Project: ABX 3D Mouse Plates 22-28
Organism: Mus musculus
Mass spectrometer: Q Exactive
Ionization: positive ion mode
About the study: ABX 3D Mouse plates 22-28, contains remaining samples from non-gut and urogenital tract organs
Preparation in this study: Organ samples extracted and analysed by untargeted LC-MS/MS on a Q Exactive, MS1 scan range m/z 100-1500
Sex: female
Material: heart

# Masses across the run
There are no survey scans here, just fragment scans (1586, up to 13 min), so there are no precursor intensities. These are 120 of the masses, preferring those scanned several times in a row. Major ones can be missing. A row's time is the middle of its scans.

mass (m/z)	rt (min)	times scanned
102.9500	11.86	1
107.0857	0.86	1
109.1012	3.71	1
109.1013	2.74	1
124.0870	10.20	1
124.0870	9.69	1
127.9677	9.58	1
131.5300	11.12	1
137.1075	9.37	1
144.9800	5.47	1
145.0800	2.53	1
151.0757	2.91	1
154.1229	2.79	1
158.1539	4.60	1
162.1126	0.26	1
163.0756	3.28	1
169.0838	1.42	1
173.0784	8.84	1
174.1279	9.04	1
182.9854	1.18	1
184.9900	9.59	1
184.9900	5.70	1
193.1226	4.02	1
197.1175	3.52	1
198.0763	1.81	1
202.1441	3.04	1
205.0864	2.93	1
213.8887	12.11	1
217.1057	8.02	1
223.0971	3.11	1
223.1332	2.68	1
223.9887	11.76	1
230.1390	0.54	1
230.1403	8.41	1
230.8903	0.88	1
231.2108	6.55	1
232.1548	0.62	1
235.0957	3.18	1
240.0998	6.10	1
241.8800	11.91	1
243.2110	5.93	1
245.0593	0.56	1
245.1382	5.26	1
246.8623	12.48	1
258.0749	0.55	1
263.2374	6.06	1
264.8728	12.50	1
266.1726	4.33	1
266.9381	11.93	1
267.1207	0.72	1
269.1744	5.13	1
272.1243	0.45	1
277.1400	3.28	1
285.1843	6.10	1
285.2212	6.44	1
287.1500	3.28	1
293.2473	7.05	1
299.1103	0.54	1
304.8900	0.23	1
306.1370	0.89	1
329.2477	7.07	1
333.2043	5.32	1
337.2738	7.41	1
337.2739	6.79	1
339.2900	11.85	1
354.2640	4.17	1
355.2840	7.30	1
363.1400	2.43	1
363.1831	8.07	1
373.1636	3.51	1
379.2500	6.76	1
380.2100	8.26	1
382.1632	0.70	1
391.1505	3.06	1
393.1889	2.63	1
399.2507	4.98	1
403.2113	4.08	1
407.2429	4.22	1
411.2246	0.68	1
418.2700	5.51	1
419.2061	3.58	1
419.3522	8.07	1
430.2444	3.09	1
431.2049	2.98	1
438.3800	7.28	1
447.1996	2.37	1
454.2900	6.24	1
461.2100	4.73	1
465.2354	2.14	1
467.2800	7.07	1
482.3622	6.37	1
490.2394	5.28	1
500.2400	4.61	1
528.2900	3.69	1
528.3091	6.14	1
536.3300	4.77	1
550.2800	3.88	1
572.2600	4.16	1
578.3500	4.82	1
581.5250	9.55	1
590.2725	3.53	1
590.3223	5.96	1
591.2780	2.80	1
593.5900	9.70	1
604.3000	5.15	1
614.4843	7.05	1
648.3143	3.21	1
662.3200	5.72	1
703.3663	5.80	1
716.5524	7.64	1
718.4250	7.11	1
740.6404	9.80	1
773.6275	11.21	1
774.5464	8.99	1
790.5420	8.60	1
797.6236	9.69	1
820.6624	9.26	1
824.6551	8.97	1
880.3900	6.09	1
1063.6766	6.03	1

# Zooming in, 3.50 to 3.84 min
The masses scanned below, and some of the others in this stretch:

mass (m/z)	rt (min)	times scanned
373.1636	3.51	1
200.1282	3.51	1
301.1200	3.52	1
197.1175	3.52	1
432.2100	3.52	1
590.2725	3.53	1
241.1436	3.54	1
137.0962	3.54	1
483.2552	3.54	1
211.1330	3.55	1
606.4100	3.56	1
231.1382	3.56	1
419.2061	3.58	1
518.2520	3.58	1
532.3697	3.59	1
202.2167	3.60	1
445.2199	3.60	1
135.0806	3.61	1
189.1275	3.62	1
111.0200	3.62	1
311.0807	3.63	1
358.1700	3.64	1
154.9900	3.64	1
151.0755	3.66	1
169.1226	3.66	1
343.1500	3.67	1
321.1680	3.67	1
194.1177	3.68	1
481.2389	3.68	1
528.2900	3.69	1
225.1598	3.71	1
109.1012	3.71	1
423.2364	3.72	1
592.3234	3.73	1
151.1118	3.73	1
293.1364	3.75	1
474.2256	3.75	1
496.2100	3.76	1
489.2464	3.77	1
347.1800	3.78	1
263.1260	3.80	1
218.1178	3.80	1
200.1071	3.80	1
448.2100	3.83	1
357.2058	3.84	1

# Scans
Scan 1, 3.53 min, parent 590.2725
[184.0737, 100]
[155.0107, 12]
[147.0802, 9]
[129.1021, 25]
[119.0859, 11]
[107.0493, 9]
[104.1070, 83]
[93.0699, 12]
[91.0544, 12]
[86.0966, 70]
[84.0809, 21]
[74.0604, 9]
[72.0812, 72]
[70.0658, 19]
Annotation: Ranked ion formulas (unconfirmed): C32H41NNaO8+, score 0.14. By mass alone: 119.0859 C9H11+, 107.0493 C7H7O+, 104.1070 C5H14NO+, 93.0699 C7H9+, 91.0544 C7H7+, 86.0966 C5H12N+, 84.0809 C5H10N+, 74.0604 C3H8NO+, 72.0812 C4H10N+, 70.0658 C4H8N+. Often a marker: 104.1070 (choline), 84.0809 (lysine or pipecolate immonium), 70.0658 (proline immonium); isomers are possible.

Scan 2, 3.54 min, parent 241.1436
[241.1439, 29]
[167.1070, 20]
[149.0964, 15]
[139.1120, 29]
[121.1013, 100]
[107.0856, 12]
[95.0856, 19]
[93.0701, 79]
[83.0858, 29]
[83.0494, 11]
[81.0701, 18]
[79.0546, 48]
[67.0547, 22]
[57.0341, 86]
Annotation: Ion formula C13H21O4+; adduct and structure open. Confidence 0.99.
Peaks: 57.0341 = C3H5O+; 67.0547 = C5H7+; 79.0546 = C6H7+; 81.0701 = C6H9+; 83.0494 = C5H7O+; 83.0858 = C6H11+; 93.0701 = C7H9+; 95.0856 = C7H11+; 107.0856 = C8H11+; 121.1013 = C9H13+; 139.1120 = C9H15O+; 149.0964 = C10H13O+ (C3H8O3 lost); 167.1070 = C10H15O2+ (C3H6O2 lost); 241.1439 = precursor

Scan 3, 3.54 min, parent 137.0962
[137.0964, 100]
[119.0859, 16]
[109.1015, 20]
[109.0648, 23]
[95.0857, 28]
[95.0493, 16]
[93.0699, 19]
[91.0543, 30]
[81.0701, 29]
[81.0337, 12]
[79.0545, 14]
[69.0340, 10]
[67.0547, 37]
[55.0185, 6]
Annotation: Ion formula C9H13O+; adduct and structure open. Confidence 1.00.
Peaks: 55.0185 = C3H3O+ (C6H10 lost); 67.0547 = C5H7+ (C4H6O lost); 69.0340 = C4H5O+ (C5H8 lost); 79.0545 = C6H7+ (C3H6O lost); 81.0337 = C5H5O+ (C4H8 lost); 81.0701 = C6H9+ (C3H4O lost); 91.0543 = C7H7+ (C2H6O lost); 93.0699 = C7H9+ (C2H4O lost); 95.0493 = C6H7O+ (C3H6 lost); 95.0857 = C7H11+ (C2H2O lost); 109.0648 = C7H9O+ (C2H4 lost); 109.1015 = C8H13+ (CO lost); 119.0859 = C9H11+ (H2O lost); 137.0964 = precursor

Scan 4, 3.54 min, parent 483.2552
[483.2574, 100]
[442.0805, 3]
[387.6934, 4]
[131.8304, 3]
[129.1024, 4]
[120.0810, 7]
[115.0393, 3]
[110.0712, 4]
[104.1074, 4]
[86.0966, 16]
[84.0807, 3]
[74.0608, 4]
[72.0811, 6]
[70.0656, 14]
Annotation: Ranked ion formulas (unconfirmed): C20H39N2O11+, score 0.39. By mass alone: 129.1024 C6H13N2O+, 120.0810 C8H10N+, 115.0393 C5H7O3+, 110.0712 C5H8N3+, 104.1074 C5H14NO+, 86.0966 C5H12N+, 84.0807 C5H10N+, 74.0608 C3H8NO+, 72.0811 C4H10N+, 70.0656 C4H8N+. Often a marker: 120.0810 (phenylalanine immonium), 110.0712 (histidine immonium), 104.1074 (choline); isomers are possible.

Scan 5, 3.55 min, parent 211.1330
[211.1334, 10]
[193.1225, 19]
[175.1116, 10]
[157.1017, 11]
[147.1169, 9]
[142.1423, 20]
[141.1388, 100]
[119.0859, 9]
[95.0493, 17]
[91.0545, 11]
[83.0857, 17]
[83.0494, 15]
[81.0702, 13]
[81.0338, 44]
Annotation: C12H19O3+; most likely C12H18O3 as [M+H]+. No structure assigned. Confidence 0.94.
Structure candidates for C12H18O3 [M+H]+, most likely first: 2-furan-octanoic acid, O=C(O)CCCCCCCc1ccco1: 44%; other: 56%
Peaks: 81.0338 = C5H5O+; 81.0702 = C6H9+; 83.0494 = C5H7O+; 83.0857 = C6H11+; 91.0545 = C7H7+; 95.0493 = C6H7O+; 119.0859 = C9H11+ (C3H8O3 lost); 147.1169 = C11H15+ (CH2O2 + H2O lost); 157.1017 = C12H13+ (3 H2O lost); 175.1116 = C12H15O+ (2 H2O lost); 193.1225 = C12H17O2+ (H2O lost); 211.1334 = precursor

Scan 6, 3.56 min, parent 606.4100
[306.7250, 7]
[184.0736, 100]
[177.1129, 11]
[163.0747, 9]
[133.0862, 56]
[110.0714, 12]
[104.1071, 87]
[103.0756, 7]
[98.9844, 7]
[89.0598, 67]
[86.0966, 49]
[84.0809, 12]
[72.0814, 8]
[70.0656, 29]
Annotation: By mass alone: 133.0862 C6H13O3+, 110.0714 C5H8N3+, 104.1071 C5H14NO+, 103.0756 C5H11O2+, 89.0598 C4H9O2+, 86.0966 C5H12N+, 84.0809 C5H10N+, 72.0814 C4H10N+, 70.0656 C4H8N+. Often a marker: 133.0862 (polyethylene glycol unit), 104.1071 (choline), 89.0598 (polyethylene glycol unit); isomers are possible.

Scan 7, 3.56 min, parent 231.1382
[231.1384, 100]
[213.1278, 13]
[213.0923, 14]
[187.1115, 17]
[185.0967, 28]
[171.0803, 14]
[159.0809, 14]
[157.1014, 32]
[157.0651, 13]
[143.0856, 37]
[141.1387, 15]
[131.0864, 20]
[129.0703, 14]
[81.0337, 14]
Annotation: Ion formula C15H19O2+; adduct and structure open. Confidence 1.00.
Peaks: 81.0337 = C5H5O+; 129.0703 = C10H9+; 131.0864 = C10H11+; 143.0856 = C11H11+ (C4H8O2 lost); 157.0651 = C11H9O+ (C4H10O lost); 157.1014 = C12H13+ (C3H6O2 lost); 159.0809 = C11H11O+ (C4H8O lost); 171.0803 = C12H11O+ (C3H8O lost); 185.0967 = C13H13O+ (C2H6O lost); 187.1115 = C13H15O+ (C2H4O lost); 213.1278 = C15H17O+ (H2O lost); 231.1384 = precursor

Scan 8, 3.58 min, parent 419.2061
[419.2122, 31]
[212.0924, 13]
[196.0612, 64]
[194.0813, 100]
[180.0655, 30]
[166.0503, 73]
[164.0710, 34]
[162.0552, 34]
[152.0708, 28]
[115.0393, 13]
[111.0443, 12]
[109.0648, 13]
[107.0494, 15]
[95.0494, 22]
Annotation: By mass alone: 152.0708 C8H10NO2+, 115.0393 C5H7O3+, 111.0443 C6H7O2+, 109.0648 C7H9O+, 107.0494 C7H7O+, 95.0494 C6H7O+.

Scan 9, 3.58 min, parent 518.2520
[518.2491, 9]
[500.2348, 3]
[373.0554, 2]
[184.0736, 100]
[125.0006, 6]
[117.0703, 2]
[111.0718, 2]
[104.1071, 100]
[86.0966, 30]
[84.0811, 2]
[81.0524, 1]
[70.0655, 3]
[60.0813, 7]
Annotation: Ion formula probably C24H41NO9P+. Confidence 0.69. Likely class: Glycerophospholipids.
Peaks: 60.0813 = C3H10N+; 86.0966 = C5H12N+; 104.1071 = C5H14NO+; 125.0006 = C2H6O4P+; 184.0736 = C5H15NO4P+; 518.2491 = precursor

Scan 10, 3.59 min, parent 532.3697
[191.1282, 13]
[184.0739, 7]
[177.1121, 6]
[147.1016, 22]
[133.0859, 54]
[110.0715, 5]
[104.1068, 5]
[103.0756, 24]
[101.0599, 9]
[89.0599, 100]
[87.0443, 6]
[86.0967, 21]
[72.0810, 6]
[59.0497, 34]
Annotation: Ion formula probably C24H54NO11+. Confidence 0.90. Likely class: Organooxygen compounds.
Peaks: 59.0497 = C3H7O+; 87.0443 = C4H7O2+; 89.0599 = C4H9O2+; 101.0599 = C5H9O2+; 103.0756 = C5H11O2+; 133.0859 = C6H13O3+; 147.1016 = C7H15O3+; 177.1121 = C8H17O4+; 191.1282 = C9H19O4+

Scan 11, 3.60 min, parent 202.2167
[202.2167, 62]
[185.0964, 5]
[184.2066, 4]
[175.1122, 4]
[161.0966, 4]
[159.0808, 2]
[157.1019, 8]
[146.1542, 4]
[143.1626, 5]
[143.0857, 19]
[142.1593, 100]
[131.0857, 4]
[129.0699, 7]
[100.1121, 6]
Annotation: C12H28NO+; most likely C12H27NO as [M+H]+. No structure assigned. Confidence 0.96. Likely class: Organonitrogen compounds.
Structure candidates for C12H27NO [M+H]+, most likely first: 4-(dibutylamino)butan-2-ol, CCCCN(CCCC)CCC(C)O (in silico): 12%; other: 88%
Peaks: 100.1121 = C6H14N+; 142.1593 = C9H20N+ (C3H8O lost); 146.1542 = C8H20NO+ (C4H8 lost); 202.2167 = precursor

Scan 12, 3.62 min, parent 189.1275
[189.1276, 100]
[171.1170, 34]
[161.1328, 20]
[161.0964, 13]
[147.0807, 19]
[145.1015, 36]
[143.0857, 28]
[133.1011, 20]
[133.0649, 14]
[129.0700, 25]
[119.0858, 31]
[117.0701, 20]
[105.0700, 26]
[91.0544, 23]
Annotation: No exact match. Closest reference: Dihydrojasmonic Acid, CCCCCC1C(=O)CCC1CC(=O)O ([M+H-2H2O]+ 177.1274), shifted by +12.0000 (+C). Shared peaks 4, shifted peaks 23. That gives C13H17O+. The formula is firmer than the structure.
Peaks: 91.0544 = C7H7+ (C6H10O lost); 105.0700 = C8H9+ (C5H8O lost); 117.0701 = C9H9+ (C4H8O lost); 119.0858 = C9H11+ (C4H6O lost); 129.0700 = C10H9+ (C3H8O lost); 133.0649 = C9H9O+ (C4H8 lost); 133.1011 = C10H13+ (C3H4O lost); 143.0857 = C11H11+ (C2H6O lost); 145.1015 = C11H13+ (C2H4O lost); 147.0807 = C10H11O+ (C3H6 lost); 161.0964 = C11H13O+ (C2H4 lost); 161.1328 = C12H17+ (CO lost); 171.1170 = C13H15+ (H2O lost); 189.1276 = precursor

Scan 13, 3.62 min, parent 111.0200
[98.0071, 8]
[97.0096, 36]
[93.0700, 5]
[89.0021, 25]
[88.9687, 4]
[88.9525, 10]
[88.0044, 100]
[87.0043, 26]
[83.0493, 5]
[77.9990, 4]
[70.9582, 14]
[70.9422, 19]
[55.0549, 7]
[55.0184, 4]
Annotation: Not annotated.

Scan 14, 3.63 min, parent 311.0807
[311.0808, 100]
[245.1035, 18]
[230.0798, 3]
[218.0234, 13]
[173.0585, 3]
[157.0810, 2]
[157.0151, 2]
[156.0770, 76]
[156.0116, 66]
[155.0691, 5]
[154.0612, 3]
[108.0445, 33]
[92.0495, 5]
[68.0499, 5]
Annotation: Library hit: Sulfadimethoxine; C12H14N4O4S; [M+H]+; COc1cc(NS(=O)(=O)c2ccc(N)cc2)nc(OC)n1. The isomer Sulfadoxine (COc1ncnc(NS(=O)(=O)c2ccc(N)cc2)c1OC) fits about as well. Belongs to Benzenoids > Benzene and substituted derivatives.
Peaks: 92.0495 = C6H6N+; 108.0445 = C6H6NO+; 154.0612 = C6H8N3O2+; 156.0116 = C6H6NO2S+; 156.0770 = C6H10N3O2+; 218.0234 = C6H8N3O4S+ (C6H7N lost); 245.1035 = C12H13N4O2+ (H2O2S lost); 311.0808 = precursor

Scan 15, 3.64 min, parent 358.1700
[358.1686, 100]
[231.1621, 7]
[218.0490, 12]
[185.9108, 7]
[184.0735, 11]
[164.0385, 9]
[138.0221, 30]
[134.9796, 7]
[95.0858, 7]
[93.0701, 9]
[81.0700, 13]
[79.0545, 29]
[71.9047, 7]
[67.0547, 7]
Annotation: Ranked ion formulas (unconfirmed): C17H28NO5S+, score 0.09. By mass alone: 95.0858 C7H11+, 93.0701 C7H9+, 81.0700 C6H9+, 79.0545 C6H7+, 67.0547 C5H7+.

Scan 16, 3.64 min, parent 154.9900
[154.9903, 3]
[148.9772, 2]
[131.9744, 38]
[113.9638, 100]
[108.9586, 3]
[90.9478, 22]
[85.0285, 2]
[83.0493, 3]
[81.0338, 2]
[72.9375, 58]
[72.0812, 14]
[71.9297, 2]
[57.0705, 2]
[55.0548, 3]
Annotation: Reads as inorganic or metal-containing ion. Confidence 0.80.

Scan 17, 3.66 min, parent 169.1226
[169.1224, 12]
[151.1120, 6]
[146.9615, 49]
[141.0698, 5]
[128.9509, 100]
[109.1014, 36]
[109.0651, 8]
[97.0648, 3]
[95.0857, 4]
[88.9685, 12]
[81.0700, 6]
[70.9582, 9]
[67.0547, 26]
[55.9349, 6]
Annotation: C10H17O2+; most likely C10H16O2 as [M+H]+. No structure assigned. Much of the strong signal is not assigned to this ion.

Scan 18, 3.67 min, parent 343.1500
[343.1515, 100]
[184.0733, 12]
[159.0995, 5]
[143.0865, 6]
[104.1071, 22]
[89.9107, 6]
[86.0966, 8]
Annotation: Ranked ion formulas (unconfirmed): C15H23N2O7+, score 0.30. By mass alone: 143.0865 C11H11+, 104.1071 C5H14NO+, 86.0966 C5H12N+. Often a marker: 104.1071 (choline); isomers are possible.

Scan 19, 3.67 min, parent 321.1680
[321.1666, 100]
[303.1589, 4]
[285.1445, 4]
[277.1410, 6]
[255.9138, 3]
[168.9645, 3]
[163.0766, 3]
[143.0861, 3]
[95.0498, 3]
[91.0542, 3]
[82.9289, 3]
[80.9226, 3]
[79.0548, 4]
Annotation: Ion formula probably C16H26NaO5+. This scan alone may not settle the call. Confidence 0.83.
Peaks: 79.0548 = C6H7+; 91.0542 = C7H7+; 95.0498 = C6H7O+; 143.0861 = C11H11+; 163.0766 = C10H11O2+; 277.1410 = C14H22NaO4+ (C2H4O lost); 321.1666 = precursor

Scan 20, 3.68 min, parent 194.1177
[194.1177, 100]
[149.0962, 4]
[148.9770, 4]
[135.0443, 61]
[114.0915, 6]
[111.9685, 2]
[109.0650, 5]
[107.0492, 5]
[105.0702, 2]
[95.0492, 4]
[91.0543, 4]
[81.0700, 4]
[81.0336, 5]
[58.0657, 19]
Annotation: C11H16NO2+; most likely C11H15NO2 as [M+H]+. No structure assigned. Confidence 0.82.
Peaks: 58.0657 = C3H8N+; 81.0336 = C5H5O+; 81.0700 = C6H9+; 91.0543 = C7H7+; 95.0492 = C6H7O+ (C5H9NO lost); 107.0492 = C7H7O+ (C4H9NO lost); 109.0650 = C7H9O+ (C4H7NO lost); 114.0915 = C6H12NO+ (C5H4O lost); 135.0443 = C8H7O2+ (C3H9N lost); 149.0962 = C10H13O+ (CH3NO lost); 194.1177 = precursor

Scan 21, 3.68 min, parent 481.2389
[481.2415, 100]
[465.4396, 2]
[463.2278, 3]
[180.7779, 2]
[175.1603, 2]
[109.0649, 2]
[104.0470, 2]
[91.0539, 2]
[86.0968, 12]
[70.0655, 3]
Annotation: Ranked ion formulas (unconfirmed): C20H37N2O11+, score 0.73. Top candidate: [M+H]+ of C20H36N2O11. Assuming C20H37N2O11+: fragment formulas: 463.2278 C20H35N2O10+, 109.0649 C7H9O+, 91.0539 C7H7+, 86.0968 C5H12N+, 70.0655 C4H8N+. Precursor loses H2O to 463.2278.

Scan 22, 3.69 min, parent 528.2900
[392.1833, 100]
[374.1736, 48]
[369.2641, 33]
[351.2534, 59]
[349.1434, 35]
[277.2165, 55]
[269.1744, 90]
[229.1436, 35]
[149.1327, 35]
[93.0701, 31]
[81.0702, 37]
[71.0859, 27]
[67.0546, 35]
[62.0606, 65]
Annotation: By mass alone: 149.1327 C11H17+, 93.0701 C7H9+, 81.0702 C6H9+, 71.0859 C5H11+, 67.0546 C5H7+, 62.0606 C2H8NO+.

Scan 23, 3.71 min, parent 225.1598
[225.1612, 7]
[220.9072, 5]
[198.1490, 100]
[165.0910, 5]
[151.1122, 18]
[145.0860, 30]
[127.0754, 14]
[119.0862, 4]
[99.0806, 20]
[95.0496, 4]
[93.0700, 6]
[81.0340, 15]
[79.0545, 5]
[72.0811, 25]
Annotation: Precursor loses HCN to 198.1490. By mass alone: 151.1122 C10H15O+, 127.0754 C7H11O2+, 99.0806 C6H11O+, 93.0700 C7H9+, 81.0340 C5H5O+, 72.0811 C4H10N+.

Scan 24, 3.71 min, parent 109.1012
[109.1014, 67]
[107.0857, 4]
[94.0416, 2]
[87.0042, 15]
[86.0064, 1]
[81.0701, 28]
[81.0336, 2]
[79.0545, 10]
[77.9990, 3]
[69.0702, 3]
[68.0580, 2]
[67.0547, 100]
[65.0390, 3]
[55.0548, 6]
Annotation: Ion formula C8H13+; adduct and structure open. Confidence 1.00.
Peaks: 55.0548 = C4H7+ (C4H6 lost); 67.0547 = C5H7+ (C3H6 lost); 79.0545 = C6H7+ (C2H6 lost); 81.0701 = C6H9+ (C2H4 lost); 109.1014 = precursor

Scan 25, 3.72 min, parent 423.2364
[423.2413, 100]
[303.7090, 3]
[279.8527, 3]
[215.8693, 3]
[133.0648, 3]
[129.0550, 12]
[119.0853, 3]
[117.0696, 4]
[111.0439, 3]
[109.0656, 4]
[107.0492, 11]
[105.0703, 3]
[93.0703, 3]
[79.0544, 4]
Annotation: Ranked ion formulas (unconfirmed): C23H35O7+, score 0.17. By mass alone: 129.0550 C6H9O3+, 119.0853 C9H11+, 117.0696 C9H9+, 109.0656 C7H9O+, 107.0492 C7H7O+, 105.0703 C8H9+, 93.0703 C7H9+, 79.0544 C6H7+.

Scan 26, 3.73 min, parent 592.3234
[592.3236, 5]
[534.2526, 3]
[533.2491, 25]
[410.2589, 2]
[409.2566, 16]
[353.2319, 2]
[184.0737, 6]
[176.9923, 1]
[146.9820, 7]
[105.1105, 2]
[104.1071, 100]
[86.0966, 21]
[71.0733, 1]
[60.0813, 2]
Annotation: A weak lead: LPC 18:1;O3, C26H52NO10P, [M+Na]+. Confidence 0.55.
Peaks: 86.0966 = C5H12N+; 104.1071 = C5H14NO+; 146.9820 = C2H5NaO4P+; 409.2566 = C21H38NaO6+; 533.2491 = C23H43NaO10P+ (C3H9N lost); 592.3236 = precursor

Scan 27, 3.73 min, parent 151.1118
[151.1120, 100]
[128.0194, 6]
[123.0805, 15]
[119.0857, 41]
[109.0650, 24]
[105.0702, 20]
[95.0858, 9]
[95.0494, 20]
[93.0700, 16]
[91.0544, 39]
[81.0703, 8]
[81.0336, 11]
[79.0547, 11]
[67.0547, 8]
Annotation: Elutes with scan 17, and the two masses fit one molecule, C10H16O2, as [M+H]+ there and [M+H-H2O]+ here. So this ion is probably C10H15O+.
Peaks: 67.0547 = C5H7+ (C5H8O lost); 79.0547 = C6H7+ (C4H8O lost); 81.0336 = C5H5O+ (C5H10 lost); 81.0703 = C6H9+ (C4H6O lost); 91.0544 = C7H7+ (C3H8O lost); 93.0700 = C7H9+ (C3H6O lost); 95.0494 = C6H7O+ (C4H8 lost); 95.0858 = C7H11+ (C3H4O lost); 105.0702 = C8H9+ (C2H6O lost); 109.0650 = C7H9O+ (C3H6 lost); 119.0857 = C9H11+ (CH4O lost); 123.0805 = C8H11O+ (C2H4 lost); 151.1120 = precursor

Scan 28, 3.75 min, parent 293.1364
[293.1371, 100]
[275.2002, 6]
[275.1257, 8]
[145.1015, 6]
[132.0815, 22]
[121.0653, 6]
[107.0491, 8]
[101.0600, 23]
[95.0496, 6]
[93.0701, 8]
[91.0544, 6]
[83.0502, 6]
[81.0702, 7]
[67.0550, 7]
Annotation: Ion formula probably C14H22NaO5+. This spectrum alone may not be enough to confirm it. Confidence 0.53.
Peaks: 67.0550 = C5H7+; 81.0702 = C6H9+; 83.0502 = C5H7O+; 91.0544 = C7H7+; 93.0701 = C7H9+; 95.0496 = C6H7O+; 101.0600 = C5H9O2+; 107.0491 = C7H7O+; 121.0653 = C8H9O+; 145.1015 = C11H13+; 275.1257 = C14H20NaO4+ (H2O lost); 293.1371 = precursor

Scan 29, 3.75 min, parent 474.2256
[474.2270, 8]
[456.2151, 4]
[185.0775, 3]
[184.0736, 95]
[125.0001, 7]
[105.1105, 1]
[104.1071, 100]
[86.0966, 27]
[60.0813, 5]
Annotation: Ion formula probably C22H37NO8P+. Confidence 0.73.
Structure candidates for C22H37NO8P [M+H]+, most likely first: CCC=CC=CC(=O)OCC(COP(=O)(O)OCC[N+](C)(C)C)OC(=O)C=CC=CCC: 36%; other: 64%
Peaks: 60.0813 = C3H10N+; 86.0966 = C5H12N+; 104.1071 = C5H14NO+; 125.0001 = C2H6O4P+; 184.0736 = C5H15NO4P+; 456.2151 = C22H35NO7P+ (H2O lost); 474.2270 = precursor

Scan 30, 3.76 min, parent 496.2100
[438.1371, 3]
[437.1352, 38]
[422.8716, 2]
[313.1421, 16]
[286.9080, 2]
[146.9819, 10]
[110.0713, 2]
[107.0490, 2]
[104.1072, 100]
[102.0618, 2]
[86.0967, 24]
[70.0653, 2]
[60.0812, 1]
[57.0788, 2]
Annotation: Ion formula probably C22H36NNaO8P+. Confidence 0.56. Likely class: Glycerophospholipids.
Structure candidates, most likely first: CCC=CC=CC(=O)OCC(COP(=O)(O)OCC[N+](C)(C)C)OC(=O)C=CC=CCC as [M+Na]+: 9%; CC(C)=CCc1cc(CCC(=O)OCC(O)COP(=O)([O-])OCC[N+](C)(C)C)ccc1O as [M+Na]+ (in silico): 3%; other: 88%
Peaks: 86.0967 = C5H12N+; 104.1072 = C5H14NO+; 146.9819 = C2H5NaO4P+; 437.1352 = C19H27NaO8P+ (C3H9N lost)

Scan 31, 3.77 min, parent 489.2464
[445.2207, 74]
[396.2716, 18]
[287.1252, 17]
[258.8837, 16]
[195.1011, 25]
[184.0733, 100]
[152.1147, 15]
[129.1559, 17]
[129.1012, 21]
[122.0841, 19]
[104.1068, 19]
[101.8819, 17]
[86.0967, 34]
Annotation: By mass alone: 104.1068 C5H14NO+, 86.0967 C5H12N+. Often a marker: 104.1068 (choline); isomers are possible.

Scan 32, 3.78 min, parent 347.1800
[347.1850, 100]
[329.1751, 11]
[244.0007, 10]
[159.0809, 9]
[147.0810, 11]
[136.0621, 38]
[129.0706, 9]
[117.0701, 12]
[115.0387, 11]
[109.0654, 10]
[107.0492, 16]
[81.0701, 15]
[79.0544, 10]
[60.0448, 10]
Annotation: By mass alone: 136.0621 C5H6N5+, 129.0706 C10H9+, 117.0701 C9H9+, 115.0387 C5H7O3+, 109.0654 C7H9O+, 107.0492 C7H7O+, 81.0701 C6H9+, 79.0544 C6H7+, 60.0448 C2H6NO+. Often a marker: 136.0621 (protonated adenine); isomers are possible.

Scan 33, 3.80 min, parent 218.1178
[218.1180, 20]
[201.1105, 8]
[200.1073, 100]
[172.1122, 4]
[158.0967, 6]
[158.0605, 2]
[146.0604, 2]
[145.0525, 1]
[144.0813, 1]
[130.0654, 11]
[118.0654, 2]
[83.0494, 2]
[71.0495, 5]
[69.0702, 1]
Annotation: C13H16NO2+; most likely C13H15NO2 as [M+H]+. No structure assigned. Confidence 0.98.
Structure candidates for C13H15NO2 [M+H]+, most likely first: 4-(1H-indol-3-yl)-3-methylbutanoic acid, CC(CC(=O)O)Cc1c[nH]c2ccccc12: 15%; 1-hydroxy-1-(1H-indol-3-yl)-3-methylbutan-2-one, CC(C)C(=O)C(O)c1c[nH]c2ccccc12: 11%; other: 74%
Peaks: 71.0495 = C4H7O+; 130.0654 = C9H8N+ (C4H8O2 lost); 158.0967 = C11H12N+ (C2H4O2 lost); 200.1073 = C13H14NO+ (H2O lost); 218.1180 = precursor

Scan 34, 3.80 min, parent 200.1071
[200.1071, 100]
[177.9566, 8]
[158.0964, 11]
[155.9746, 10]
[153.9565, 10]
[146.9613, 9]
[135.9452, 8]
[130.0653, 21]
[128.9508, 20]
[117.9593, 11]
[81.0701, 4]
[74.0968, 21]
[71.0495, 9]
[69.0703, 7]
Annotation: C13H14NO+; most likely C13H13NO as [M+H]+. No structure assigned.

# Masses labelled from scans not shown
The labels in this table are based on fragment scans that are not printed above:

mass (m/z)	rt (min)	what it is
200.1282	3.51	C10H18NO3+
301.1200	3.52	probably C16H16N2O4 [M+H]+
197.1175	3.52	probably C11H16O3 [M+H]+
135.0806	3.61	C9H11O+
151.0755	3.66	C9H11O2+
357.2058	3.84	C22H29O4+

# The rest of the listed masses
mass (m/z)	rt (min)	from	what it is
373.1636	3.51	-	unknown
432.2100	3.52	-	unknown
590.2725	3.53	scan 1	unknown
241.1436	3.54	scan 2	C13H21O4+
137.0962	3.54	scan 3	C9H13O+
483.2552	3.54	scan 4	unknown
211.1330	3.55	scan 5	probably C12H18O3 [M+H]+
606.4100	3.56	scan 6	unknown
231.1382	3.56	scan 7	C15H19O2+
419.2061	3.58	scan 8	unknown
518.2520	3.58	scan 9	tentatively C24H41NO9P+
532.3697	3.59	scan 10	tentatively C24H54NO11+
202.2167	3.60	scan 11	probably C12H27NO [M+H]+
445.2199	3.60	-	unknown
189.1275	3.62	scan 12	C13H17O+
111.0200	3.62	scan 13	unknown
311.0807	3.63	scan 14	putatively Sulfadimethoxine or an isomer, C12H14N4O4S [M+H]+, often an added standard
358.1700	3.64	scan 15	unknown
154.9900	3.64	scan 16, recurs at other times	probably an inorganic or metal-containing ion (perhaps background, or a peak's tail)
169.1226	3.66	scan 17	probably C10H16O2 [M+H]+ (the spectrum may be mixed)
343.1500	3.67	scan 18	unknown
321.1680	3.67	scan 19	tentatively C16H26NaO5+
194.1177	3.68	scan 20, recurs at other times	probably C11H15NO2 [M+H]+ (perhaps background, or a peak's tail)
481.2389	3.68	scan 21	unknown
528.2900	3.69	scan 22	unknown
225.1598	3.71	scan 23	unknown
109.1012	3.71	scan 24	C8H13+
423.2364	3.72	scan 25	unknown
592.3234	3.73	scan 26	tentatively LPC 18:1;O3, C26H52NO10P [M+Na]+
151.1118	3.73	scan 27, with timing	probably [M+H-H2O]+ of the molecule that gives 169.1226 (C10H16O2)
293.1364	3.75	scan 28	tentatively C14H22NaO5+
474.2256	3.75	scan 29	tentatively C22H37NO8P+
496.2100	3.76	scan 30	tentatively C22H36NNaO8P+
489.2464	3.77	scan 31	unknown
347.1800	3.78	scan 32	unknown
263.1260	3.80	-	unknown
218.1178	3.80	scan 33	probably C13H15NO2 [M+H]+
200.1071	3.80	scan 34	probably C13H13NO [M+H]+
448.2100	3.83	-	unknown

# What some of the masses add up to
- At 3.66 min, 2 masses probably come from one molecule, C10H16O2: 169.1226 [M+H]+ and 151.1118 [M+H-H2O]+.